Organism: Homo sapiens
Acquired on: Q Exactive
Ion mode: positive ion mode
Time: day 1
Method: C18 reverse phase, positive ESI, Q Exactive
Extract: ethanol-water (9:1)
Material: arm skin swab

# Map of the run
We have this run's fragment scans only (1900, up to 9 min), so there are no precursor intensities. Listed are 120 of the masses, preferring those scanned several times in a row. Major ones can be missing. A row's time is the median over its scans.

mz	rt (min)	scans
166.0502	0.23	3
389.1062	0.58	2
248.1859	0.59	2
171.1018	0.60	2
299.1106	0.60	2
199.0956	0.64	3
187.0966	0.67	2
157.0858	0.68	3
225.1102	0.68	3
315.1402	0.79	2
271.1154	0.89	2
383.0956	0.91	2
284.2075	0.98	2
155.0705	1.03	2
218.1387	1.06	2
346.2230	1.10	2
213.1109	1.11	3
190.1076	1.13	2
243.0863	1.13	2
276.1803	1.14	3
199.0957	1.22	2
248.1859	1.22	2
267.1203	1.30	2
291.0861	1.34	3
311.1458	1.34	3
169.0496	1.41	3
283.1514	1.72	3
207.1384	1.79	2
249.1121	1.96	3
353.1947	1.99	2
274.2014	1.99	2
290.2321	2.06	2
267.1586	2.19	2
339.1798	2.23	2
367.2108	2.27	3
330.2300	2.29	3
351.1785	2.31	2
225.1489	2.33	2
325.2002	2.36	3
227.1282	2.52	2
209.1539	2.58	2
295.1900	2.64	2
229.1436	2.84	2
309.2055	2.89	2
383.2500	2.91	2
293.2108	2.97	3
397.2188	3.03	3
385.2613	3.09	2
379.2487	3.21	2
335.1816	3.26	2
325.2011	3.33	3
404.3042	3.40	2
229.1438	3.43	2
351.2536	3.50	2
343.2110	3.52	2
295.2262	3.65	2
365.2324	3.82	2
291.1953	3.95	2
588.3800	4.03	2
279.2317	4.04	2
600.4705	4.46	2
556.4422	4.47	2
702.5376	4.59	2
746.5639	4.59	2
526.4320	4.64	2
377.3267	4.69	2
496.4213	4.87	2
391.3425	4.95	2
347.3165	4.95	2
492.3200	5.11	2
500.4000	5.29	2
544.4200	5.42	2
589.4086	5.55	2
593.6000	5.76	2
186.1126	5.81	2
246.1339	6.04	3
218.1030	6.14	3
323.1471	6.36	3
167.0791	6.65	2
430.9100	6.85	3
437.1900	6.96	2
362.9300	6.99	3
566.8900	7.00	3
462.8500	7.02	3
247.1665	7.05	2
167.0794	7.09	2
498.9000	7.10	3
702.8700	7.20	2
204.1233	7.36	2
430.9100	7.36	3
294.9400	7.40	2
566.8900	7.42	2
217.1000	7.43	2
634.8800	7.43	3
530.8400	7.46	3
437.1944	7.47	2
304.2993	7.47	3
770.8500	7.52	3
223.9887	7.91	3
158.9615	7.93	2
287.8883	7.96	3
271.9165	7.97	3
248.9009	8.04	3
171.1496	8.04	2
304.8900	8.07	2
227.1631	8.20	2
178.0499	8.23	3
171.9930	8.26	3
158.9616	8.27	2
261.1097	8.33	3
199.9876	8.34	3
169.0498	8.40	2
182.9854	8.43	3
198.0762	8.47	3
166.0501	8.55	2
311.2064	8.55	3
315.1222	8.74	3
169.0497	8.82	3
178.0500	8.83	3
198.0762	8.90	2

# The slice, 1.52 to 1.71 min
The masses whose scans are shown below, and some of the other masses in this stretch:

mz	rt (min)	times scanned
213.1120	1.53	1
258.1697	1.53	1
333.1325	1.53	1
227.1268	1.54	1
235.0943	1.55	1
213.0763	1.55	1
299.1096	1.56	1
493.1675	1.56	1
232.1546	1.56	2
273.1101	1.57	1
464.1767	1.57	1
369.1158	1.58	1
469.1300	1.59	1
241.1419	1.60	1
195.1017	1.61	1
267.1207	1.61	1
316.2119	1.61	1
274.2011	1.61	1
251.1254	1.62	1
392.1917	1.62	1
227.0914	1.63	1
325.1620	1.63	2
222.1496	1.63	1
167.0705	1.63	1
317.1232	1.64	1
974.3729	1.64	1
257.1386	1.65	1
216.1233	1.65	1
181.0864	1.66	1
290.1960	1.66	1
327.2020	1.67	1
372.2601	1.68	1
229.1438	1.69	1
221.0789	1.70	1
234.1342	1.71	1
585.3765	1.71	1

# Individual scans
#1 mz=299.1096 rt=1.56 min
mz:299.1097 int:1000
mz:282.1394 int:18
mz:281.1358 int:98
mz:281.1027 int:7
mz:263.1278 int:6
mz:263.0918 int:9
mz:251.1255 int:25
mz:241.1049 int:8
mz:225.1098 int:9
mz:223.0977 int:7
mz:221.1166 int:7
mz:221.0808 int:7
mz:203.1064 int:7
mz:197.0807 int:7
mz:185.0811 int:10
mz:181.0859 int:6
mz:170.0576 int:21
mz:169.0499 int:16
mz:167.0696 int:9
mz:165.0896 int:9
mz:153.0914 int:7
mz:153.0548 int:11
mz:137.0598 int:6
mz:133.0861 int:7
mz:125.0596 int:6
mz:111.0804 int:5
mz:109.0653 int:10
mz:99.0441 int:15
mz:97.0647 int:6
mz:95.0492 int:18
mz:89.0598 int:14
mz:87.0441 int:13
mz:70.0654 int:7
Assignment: Best ion formula, uncertain: C12H20NaO7+. This spectrum alone may not be enough to confirm it.

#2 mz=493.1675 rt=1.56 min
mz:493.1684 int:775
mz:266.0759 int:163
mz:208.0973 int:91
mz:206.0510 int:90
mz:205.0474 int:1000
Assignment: Ion C22H30NaO11+, likely [M+Na]+ of C22H30O11; structure open. This scan alone may not settle the call.
Ranked candidates for C22H30O11 [M+Na]+:
COc1cc(C(O)C(CO)Oc2c(OC)cc(C(O)C(O)CO)cc2OC)cc(OC)c1O (in silico) (0.15)
none of these (0.85)
Annotated peaks:
m/z 493.1684 precursor
m/z 266.0759 C11H15NaO6+•
m/z 205.0474 C9H10NaO4+

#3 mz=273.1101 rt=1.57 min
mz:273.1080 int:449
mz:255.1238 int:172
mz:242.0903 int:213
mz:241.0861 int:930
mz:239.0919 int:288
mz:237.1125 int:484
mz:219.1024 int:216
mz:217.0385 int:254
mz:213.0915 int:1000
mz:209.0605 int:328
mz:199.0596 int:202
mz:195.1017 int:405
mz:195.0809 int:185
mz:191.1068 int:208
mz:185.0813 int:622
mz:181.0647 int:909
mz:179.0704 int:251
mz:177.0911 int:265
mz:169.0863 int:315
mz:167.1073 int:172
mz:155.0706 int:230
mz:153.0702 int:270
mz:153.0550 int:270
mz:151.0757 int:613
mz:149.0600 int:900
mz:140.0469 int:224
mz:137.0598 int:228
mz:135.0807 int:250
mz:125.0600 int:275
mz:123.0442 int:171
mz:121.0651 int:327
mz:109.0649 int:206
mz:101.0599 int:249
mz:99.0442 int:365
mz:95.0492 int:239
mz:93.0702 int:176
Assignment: Ion C16H17O4+, likely [M+H]+ of C16H16O4; structure open.
Ranked candidates for C16H16O4 [M+H]+:
3,3'-dimethoxystilbene-4,4'-diol, COc1cc(C=Cc2ccc(O)c(OC)c2)ccc1O (0.18)
COc1ccc(C=Cc2ccc(OC)c(O)c2)cc1O (0.06)
none of these (0.76)
Annotated peaks:
m/z 241.0861 C15H13O3+ (CH4O lost)
m/z 219.1024 C13H15O3+ (C3H2O lost)
m/z 213.0915 C14H13O2+ (C2H4O2 lost)
m/z 209.0605 C14H9O2+
m/z 195.0809 C14H11O+ (C2H6O3 lost)
m/z 191.1068 C12H15O2+ (C4H2O2 lost)
m/z 185.0813 C9H13O4+ (C7H4 lost)
m/z 181.0647 C13H9O+ (C3H8O3 lost)
m/z 179.0704 C10H11O3+ (C6H6O lost)
m/z 177.0911 C11H13O2+ (C5H4O2 lost)
m/z 169.0863 C9H13O3+
m/z 155.0706 C8H11O3+
m/z 153.0702 C12H9+
m/z 153.0550 C8H9O3+
m/z 151.0757 C9H11O2+
m/z 149.0600 C9H9O2+
m/z 140.0469 C7H8O3+•
m/z 137.0598 C8H9O2+
m/z 135.0807 C9H11O+
m/z 125.0600 C7H9O2+
m/z 123.0442 C7H7O2+
m/z 121.0651 C8H9O+
m/z 109.0649 C7H9O+
m/z 101.0599 C5H9O2+
m/z 99.0442 C5H7O2+
m/z 95.0492 C6H7O+
m/z 93.0702 C7H9+

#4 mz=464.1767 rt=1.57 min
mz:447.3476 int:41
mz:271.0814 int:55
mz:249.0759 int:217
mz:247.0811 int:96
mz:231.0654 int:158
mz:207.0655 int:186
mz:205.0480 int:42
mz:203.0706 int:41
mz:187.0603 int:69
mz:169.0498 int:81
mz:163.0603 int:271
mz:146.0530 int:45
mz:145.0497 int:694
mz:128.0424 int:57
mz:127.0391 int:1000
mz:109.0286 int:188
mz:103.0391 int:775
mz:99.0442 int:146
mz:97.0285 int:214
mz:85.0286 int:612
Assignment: [M+NH4]+ of C19H26O12; a weak lead is COc1cc(OC2OC(COC(=O)CC(C)(O)CC(=O)O)C(O)C(O)C2O)ccc1O or something close to it.
Ranked candidates for C19H26O12 [M+NH4]+:
COc1cc(OC2OC(COC(=O)CC(C)(O)CC(=O)O)C(O)C(O)C2O)ccc1O (0.28)
none of these (0.72)
Annotated peaks:
m/z 271.0814 C12H15O7+
m/z 249.0759 C13H13O5+
m/z 247.0811 C10H15O7+
m/z 231.0654 C13H11O4+
m/z 207.0655 C11H11O4+
m/z 203.0706 C12H11O3+
m/z 187.0603 C8H11O5+
m/z 169.0498 C8H9O4+
m/z 163.0603 C6H11O5+
m/z 145.0497 C6H9O4+
m/z 127.0391 C6H7O3+
m/z 109.0286 C6H5O2+
m/z 103.0391 C4H7O3+
m/z 99.0442 C5H7O2+
m/z 97.0285 C5H5O2+
m/z 85.0286 C4H5O2+

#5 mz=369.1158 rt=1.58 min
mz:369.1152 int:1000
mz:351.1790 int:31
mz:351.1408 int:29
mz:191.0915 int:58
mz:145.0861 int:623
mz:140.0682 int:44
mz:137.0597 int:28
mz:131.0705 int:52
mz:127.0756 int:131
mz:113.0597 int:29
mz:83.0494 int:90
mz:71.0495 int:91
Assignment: Ion C15H22NaO9+, likely [M+Na]+ of C15H22O9; structure open. This scan alone may not settle the call.
Annotated peaks:
m/z 369.1152 precursor
m/z 191.0915 C8H15O5+
m/z 145.0861 C7H13O3+
m/z 137.0597 C8H9O2+
m/z 131.0705 C6H11O3+
m/z 127.0756 C7H11O2+
m/z 113.0597 C6H9O2+
m/z 83.0494 C5H7O+
m/z 71.0495 C4H7O+

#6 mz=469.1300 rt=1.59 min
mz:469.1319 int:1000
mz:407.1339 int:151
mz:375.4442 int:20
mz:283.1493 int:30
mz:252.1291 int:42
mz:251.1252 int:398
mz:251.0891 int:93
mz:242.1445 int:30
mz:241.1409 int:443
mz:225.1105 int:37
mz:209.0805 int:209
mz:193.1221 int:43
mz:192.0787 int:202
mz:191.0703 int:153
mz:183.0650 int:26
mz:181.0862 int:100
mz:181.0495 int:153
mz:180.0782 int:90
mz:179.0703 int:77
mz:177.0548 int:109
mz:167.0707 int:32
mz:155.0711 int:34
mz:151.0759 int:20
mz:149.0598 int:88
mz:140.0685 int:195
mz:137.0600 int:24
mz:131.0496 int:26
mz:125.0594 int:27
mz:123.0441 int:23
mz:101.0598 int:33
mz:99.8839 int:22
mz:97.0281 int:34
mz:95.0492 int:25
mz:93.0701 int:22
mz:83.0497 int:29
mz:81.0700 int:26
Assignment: Elutes with scan 4, and the two masses fit one molecule, C19H26O12, as [M+NH4]+ there and [M+Na]+ here. So this ion is probably C19H26NaO12+.
Ranked candidates for C19H26O12 [M+Na]+:
COc1cc(OC2OC(COC(=O)CC(C)(O)CC(=O)O)C(O)C(O)C2O)ccc1O (0.26)
none of these (0.74)
Annotated peaks:
m/z 469.1319 precursor
m/z 407.1339 C18H24NaO9+ (CH2O3 lost)
m/z 251.1252 C12H20NaO4+
m/z 251.0891 C11H16NaO5+
m/z 241.1409 C11H22NaO4+
m/z 225.1105 C10H18NaO4+
m/z 209.0805 C11H13O4+
m/z 193.1221 C12H17O2+
m/z 192.0787 C11H12O3+•
m/z 191.0703 C11H11O3+
m/z 183.0650 C9H11O4+
m/z 181.0862 C10H13O3+
m/z 181.0495 C9H9O4+
m/z 180.0782 C10H12O3+•
m/z 179.0703 C10H11O3+
m/z 177.0548 C10H9O3+
m/z 167.0707 C9H11O3+
m/z 155.0711 C8H11O3+
m/z 151.0759 C9H11O2+
m/z 149.0598 C9H9O2+
m/z 137.0600 C8H9O2+
m/z 131.0496 C9H7O+
m/z 125.0594 C7H9O2+
m/z 123.0441 C7H7O2+
m/z 101.0598 C5H9O2+
m/z 97.0281 C5H5O2+
m/z 95.0492 C6H7O+
m/z 93.0701 C7H9+
m/z 83.0497 C5H7O+
m/z 81.0700 C6H9+

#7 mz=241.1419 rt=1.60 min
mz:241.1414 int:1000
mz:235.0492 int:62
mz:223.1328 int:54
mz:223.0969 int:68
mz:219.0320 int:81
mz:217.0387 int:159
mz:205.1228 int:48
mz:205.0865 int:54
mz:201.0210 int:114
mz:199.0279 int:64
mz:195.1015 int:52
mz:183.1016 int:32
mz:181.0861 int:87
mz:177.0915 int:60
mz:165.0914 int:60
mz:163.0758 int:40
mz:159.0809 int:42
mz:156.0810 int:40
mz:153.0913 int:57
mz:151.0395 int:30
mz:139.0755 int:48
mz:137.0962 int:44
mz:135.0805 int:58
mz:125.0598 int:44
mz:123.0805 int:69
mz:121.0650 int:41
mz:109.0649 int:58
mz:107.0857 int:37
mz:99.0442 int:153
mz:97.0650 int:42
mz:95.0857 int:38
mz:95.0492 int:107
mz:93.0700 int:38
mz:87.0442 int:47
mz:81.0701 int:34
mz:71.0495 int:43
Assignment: By mass alone: 107.0857 C8H11+, 95.0857 C7H11+, 93.0700 C7H9+, 87.0442 C4H7O2+, 81.0701 C6H9+, 71.0495 C4H7O+.

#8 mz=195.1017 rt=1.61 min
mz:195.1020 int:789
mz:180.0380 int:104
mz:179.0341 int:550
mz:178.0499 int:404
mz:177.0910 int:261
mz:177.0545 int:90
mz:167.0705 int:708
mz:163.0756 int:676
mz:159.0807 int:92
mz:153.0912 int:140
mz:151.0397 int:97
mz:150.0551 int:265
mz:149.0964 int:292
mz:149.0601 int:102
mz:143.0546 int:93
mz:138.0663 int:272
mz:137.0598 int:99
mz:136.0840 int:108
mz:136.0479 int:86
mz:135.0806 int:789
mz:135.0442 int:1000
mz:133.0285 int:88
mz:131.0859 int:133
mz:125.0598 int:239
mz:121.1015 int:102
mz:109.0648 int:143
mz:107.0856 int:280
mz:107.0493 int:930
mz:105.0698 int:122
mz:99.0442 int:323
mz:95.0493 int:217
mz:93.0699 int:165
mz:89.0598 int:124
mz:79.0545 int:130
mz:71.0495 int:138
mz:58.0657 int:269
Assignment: Ion C11H15O3+, likely [M+H]+ of C11H14O3; structure open.
Annotated peaks:
m/z 195.1020 precursor
m/z 177.0910 C11H13O2+ (H2O lost)
m/z 167.0705 C9H11O3+ (C2H4 lost)
m/z 163.0756 C10H11O2+ (CH4O lost)
m/z 159.0807 C11H11O+ (2 H2O lost)
m/z 153.0912 C9H13O2+ (C2H2O lost)
m/z 151.0397 C8H7O3+ (C3H8 lost)
m/z 149.0964 C10H13O+ (CH2O2 lost)
m/z 149.0601 C9H9O2+ (C2H6O lost)
m/z 137.0598 C8H9O2+ (C3H6O lost)
m/z 135.0806 C9H11O+ (C2H4O2 lost)
m/z 135.0442 C8H7O2+ (C3H8O lost)
m/z 133.0285 C8H5O2+
m/z 131.0859 C10H11+ (CH2O2 + H2O lost)
m/z 125.0598 C7H9O2+ (C4H6O lost)
m/z 109.0648 C7H9O+ (C4H6O2 lost)
m/z 107.0856 C8H11+ (C3H4O3 lost)
m/z 107.0493 C7H7O+ (C4H8O2 lost)
m/z 105.0698 C8H9+ (C3H6O3 lost)
m/z 99.0442 C5H7O2+ (C6H8O lost)
m/z 95.0493 C6H7O+
m/z 93.0699 C7H9+
m/z 79.0545 C6H7+
m/z 71.0495 C4H7O+

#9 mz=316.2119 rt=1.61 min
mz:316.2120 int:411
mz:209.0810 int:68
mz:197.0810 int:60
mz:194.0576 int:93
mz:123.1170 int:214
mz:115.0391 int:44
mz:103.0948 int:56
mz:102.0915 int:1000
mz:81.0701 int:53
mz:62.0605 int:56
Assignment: Ion C16H30NO5+, likely [M+H]+ of C16H29NO5; structure open.
Ranked candidates for C16H29NO5 [M+H]+:
CC1(C)CC(OC(=O)CCCC(=O)O)CC(C)(C)N1CCO (in silico) (0.13)
COC(=O)CCC(=O)OCCN1C(C)(C)CC(O)CC1(C)C (0.03)
none of these (0.84)
Annotated peaks:
m/z 316.2120 precursor
m/z 123.1170 C9H15+
m/z 115.0391 C5H7O3+
m/z 102.0915 C5H12NO+
m/z 81.0701 C6H9+
m/z 62.0605 C2H8NO+

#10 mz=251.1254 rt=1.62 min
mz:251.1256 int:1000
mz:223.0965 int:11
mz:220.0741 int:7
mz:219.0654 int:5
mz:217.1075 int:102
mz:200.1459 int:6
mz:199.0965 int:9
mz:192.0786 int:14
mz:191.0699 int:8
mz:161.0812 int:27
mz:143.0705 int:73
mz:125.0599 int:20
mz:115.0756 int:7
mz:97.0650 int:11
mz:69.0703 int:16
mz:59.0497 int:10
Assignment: Best ion formula, uncertain: C12H20NaO4+.
Annotated peaks:
m/z 251.1256 precursor
m/z 199.0965 C10H15O4+ (C2H5Na lost)
m/z 161.0812 C7H13O4+ (C5H7Na lost)
m/z 143.0705 C7H11O3+
m/z 125.0599 C7H9O2+
m/z 115.0756 C6H11O2+
m/z 97.0650 C6H9O+
m/z 69.0703 C5H9+
m/z 59.0497 C3H7O+

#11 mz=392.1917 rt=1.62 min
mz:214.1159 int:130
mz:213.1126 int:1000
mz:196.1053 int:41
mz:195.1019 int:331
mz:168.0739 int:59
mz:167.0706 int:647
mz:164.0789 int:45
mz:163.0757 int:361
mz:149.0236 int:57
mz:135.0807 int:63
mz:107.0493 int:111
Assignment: [M+NH4]+ of C17H26O9; a weak lead is Dihydrosyringin, COc1cc(CCCO)cc(OC)c1OC1OC(CO)C(O)C(O)C1O or something close to it. Class: Organooxygen compounds.
Annotated peaks:
m/z 213.1126 C11H17O4+
m/z 195.1019 C11H15O3+
m/z 167.0706 C9H11O3+
m/z 163.0757 C10H11O2+
m/z 149.0236 C8H5O3+
m/z 135.0807 C9H11O+
m/z 107.0493 C7H7O+

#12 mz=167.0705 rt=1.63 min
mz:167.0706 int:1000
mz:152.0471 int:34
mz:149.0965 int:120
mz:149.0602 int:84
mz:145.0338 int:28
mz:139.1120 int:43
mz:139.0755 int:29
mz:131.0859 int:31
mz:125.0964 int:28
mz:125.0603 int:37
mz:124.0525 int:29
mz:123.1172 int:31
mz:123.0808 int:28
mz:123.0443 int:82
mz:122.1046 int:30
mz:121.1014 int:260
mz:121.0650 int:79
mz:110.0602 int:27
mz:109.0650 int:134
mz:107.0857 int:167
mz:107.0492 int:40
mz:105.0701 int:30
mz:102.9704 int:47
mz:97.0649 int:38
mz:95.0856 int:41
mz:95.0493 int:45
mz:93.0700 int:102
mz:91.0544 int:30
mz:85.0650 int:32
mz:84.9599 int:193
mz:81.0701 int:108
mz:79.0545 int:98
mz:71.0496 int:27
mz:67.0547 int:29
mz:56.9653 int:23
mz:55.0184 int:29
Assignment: Ion C9H11O3+, likely [M+H]+ of C9H10O3; structure open.
Annotated peaks:
m/z 167.0706 precursor
m/z 152.0471 C8H8O3+•
m/z 149.0602 C9H9O2+ (H2O lost)
m/z 139.0755 C8H11O2+ (CO lost)
m/z 125.0603 C7H9O2+ (C2H2O lost)
m/z 124.0525 C7H8O2+•
m/z 123.0443 C7H7O2+ (C2H4O lost)
m/z 121.0650 C8H9O+ (CH2O2 lost)
m/z 109.0650 C7H9O+ (C2H2O2 lost)
m/z 107.0492 C7H7O+ (C2H4O2 lost)
m/z 105.0701 C8H9+ (CH2O3 lost)
m/z 97.0649 C6H9O+ (C3H2O2 lost)
m/z 95.0856 C7H11+ (C2O3 lost)
m/z 95.0493 C6H7O+ (C3H4O2 lost)
m/z 93.0700 C7H9+ (C2H2O3 lost)
m/z 91.0544 C7H7+ (C2H4O3 lost)
m/z 85.0650 C5H9O+ (C4H2O2 lost)
m/z 81.0701 C6H9+ (C3H2O3 lost)
m/z 79.0545 C6H7+ (C3H4O3 lost)
m/z 71.0496 C4H7O+ (C5H4O2 lost)
m/z 67.0547 C5H7+
m/z 55.0184 C3H3O+

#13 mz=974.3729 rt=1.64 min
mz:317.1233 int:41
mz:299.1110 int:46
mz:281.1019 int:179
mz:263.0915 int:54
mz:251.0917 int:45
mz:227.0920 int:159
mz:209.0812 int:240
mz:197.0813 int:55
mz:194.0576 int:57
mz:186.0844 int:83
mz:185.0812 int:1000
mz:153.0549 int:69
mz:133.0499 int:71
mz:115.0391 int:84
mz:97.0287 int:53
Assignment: Best ion formula, uncertain: C40H64NO26+.
Annotated peaks:
m/z 317.1233 C14H21O8+
m/z 281.1019 C14H17O6+
m/z 263.0915 C14H15O5+
m/z 251.0917 C13H15O5+
m/z 227.0920 C11H15O5+
m/z 209.0812 C11H13O4+
m/z 197.0813 C10H13O4+
m/z 185.0812 C9H13O4+
m/z 153.0549 C8H9O3+
m/z 133.0499 C5H9O4+
m/z 115.0391 C5H7O3+
m/z 97.0287 C5H5O2+

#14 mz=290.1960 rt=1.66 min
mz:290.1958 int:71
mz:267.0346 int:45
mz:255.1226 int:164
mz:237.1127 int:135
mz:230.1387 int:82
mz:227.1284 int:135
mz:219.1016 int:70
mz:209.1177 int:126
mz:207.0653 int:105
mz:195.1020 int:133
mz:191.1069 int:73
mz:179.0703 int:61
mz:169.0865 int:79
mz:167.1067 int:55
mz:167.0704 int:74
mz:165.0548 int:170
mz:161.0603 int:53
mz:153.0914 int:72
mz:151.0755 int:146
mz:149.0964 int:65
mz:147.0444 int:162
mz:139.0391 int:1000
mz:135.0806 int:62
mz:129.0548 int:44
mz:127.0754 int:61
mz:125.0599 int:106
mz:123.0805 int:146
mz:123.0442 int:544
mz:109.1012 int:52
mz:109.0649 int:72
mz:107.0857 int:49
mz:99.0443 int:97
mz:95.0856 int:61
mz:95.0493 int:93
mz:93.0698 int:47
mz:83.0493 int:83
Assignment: Best ion formula, uncertain: C14H28NO5+. This scan alone may not settle the call.
Annotated peaks:
m/z 290.1958 precursor
m/z 230.1387 C11H20NO4+ (C3H8O lost)
m/z 227.1284 C12H19O4+
m/z 209.1177 C12H17O3+
m/z 195.1020 C11H15O3+
m/z 191.1069 C12H15O2+
m/z 153.0914 C9H13O2+
m/z 151.0755 C9H11O2+
m/z 149.0964 C10H13O+
m/z 147.0444 C9H7O2+
m/z 139.0391 C7H7O3+
m/z 135.0806 C9H11O+
m/z 129.0548 C6H9O3+
m/z 127.0754 C7H11O2+
m/z 125.0599 C7H9O2+
m/z 123.0442 C7H7O2+
m/z 109.1012 C8H13+
m/z 109.0649 C7H9O+
m/z 107.0857 C8H11+
m/z 99.0443 C5H7O2+
m/z 95.0856 C7H11+
m/z 95.0493 C6H7O+
m/z 93.0698 C7H9+
m/z 83.0493 C5H7O+

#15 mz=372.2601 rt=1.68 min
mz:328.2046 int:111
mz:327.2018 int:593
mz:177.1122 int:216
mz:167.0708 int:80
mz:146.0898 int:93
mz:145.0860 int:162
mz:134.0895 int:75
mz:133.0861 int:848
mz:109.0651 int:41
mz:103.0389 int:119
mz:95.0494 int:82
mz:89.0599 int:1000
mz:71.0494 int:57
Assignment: Ion C16H38NO8+, likely [M+NH4]+ of C16H34O8; structure open.
Annotated peaks:
m/z 327.2018 C14H31O8+ (C2H7N lost)
m/z 177.1122 C8H17O4+
m/z 167.0708 C9H11O3+
m/z 145.0860 C7H13O3+
m/z 133.0861 C6H13O3+
m/z 109.0651 C7H9O+
m/z 103.0389 C4H7O3+
m/z 95.0494 C6H7O+
m/z 89.0599 C4H9O2+
m/z 71.0494 C4H7O+

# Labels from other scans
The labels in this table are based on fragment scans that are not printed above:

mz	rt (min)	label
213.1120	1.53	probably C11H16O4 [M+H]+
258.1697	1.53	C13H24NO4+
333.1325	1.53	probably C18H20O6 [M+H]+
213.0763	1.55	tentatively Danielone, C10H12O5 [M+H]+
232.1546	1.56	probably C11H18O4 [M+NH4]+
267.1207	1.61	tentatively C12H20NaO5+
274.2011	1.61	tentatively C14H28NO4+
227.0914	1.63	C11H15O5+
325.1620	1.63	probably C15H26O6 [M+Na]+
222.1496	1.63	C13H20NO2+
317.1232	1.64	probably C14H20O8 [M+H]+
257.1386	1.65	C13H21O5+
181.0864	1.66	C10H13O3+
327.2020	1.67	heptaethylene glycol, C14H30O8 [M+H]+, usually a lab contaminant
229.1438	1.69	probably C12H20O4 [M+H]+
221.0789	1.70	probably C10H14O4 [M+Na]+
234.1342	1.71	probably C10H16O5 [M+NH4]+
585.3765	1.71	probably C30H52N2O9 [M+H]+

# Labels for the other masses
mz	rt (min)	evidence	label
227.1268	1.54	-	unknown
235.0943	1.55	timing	probably [M+Na]+ of the molecule that gives 213.1120 (C11H16O4)
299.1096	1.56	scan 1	tentatively C12H20NaO7+
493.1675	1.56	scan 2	probably C22H30O11 [M+Na]+
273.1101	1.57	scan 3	probably C16H16O4 [M+H]+
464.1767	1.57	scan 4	tentatively COc1cc(OC2OC(COC(=O)CC(C)(O)CC(=O)O)C(O)C(O)C2O)ccc1O or an isomer, C19H26O12 [M+NH4]+
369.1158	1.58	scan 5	probably C15H22O9 [M+Na]+
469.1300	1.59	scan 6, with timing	probably [M+Na]+ of the molecule that gives 464.1767 (C19H26O12)
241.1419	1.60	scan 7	unknown
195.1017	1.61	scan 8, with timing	probably [M+H-H2O]+ of the molecule that gives 213.1120 (C11H16O4)
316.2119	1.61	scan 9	probably C16H29NO5 [M+H]+
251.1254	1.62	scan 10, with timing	probably [M+Na]+ of the molecule that gives 229.1438 (C12H20O4)
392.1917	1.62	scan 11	tentatively Dihydrosyringin or an isomer, C17H26O9 [M+NH4]+
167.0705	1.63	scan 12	probably C9H10O3 [M+H]+
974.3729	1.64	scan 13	tentatively C40H64NO26+
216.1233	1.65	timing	probably [M+NH4]+ of the molecule that gives 221.0789 (C10H14O4)
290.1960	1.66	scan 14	tentatively C14H28NO5+
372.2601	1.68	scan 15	probably C16H34O8 [M+NH4]+

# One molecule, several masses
- At 1.53 min, 3 masses probably come from one molecule, C11H16O4: 213.1120 [M+H]+, 235.0943 [M+Na]+ and 195.1017 [M+H-H2O]+.
- At 1.57 min, 2 masses probably come from one molecule, tentatively COc1cc(OC2OC(COC(=O)CC(C)(O)CC(=O)O)C(O)C(O)C2O)ccc1O or an isomer (C19H26O12): 464.1767 [M+NH4]+ and 469.1300 [M+Na]+.
- At 1.69 min, 2 masses probably come from one molecule, C12H20O4: 229.1438 [M+H]+ and 251.1254 [M+Na]+.
- At 1.70 min, 2 masses probably come from one molecule, C10H14O4: 221.0789 [M+Na]+ and 216.1233 [M+NH4]+.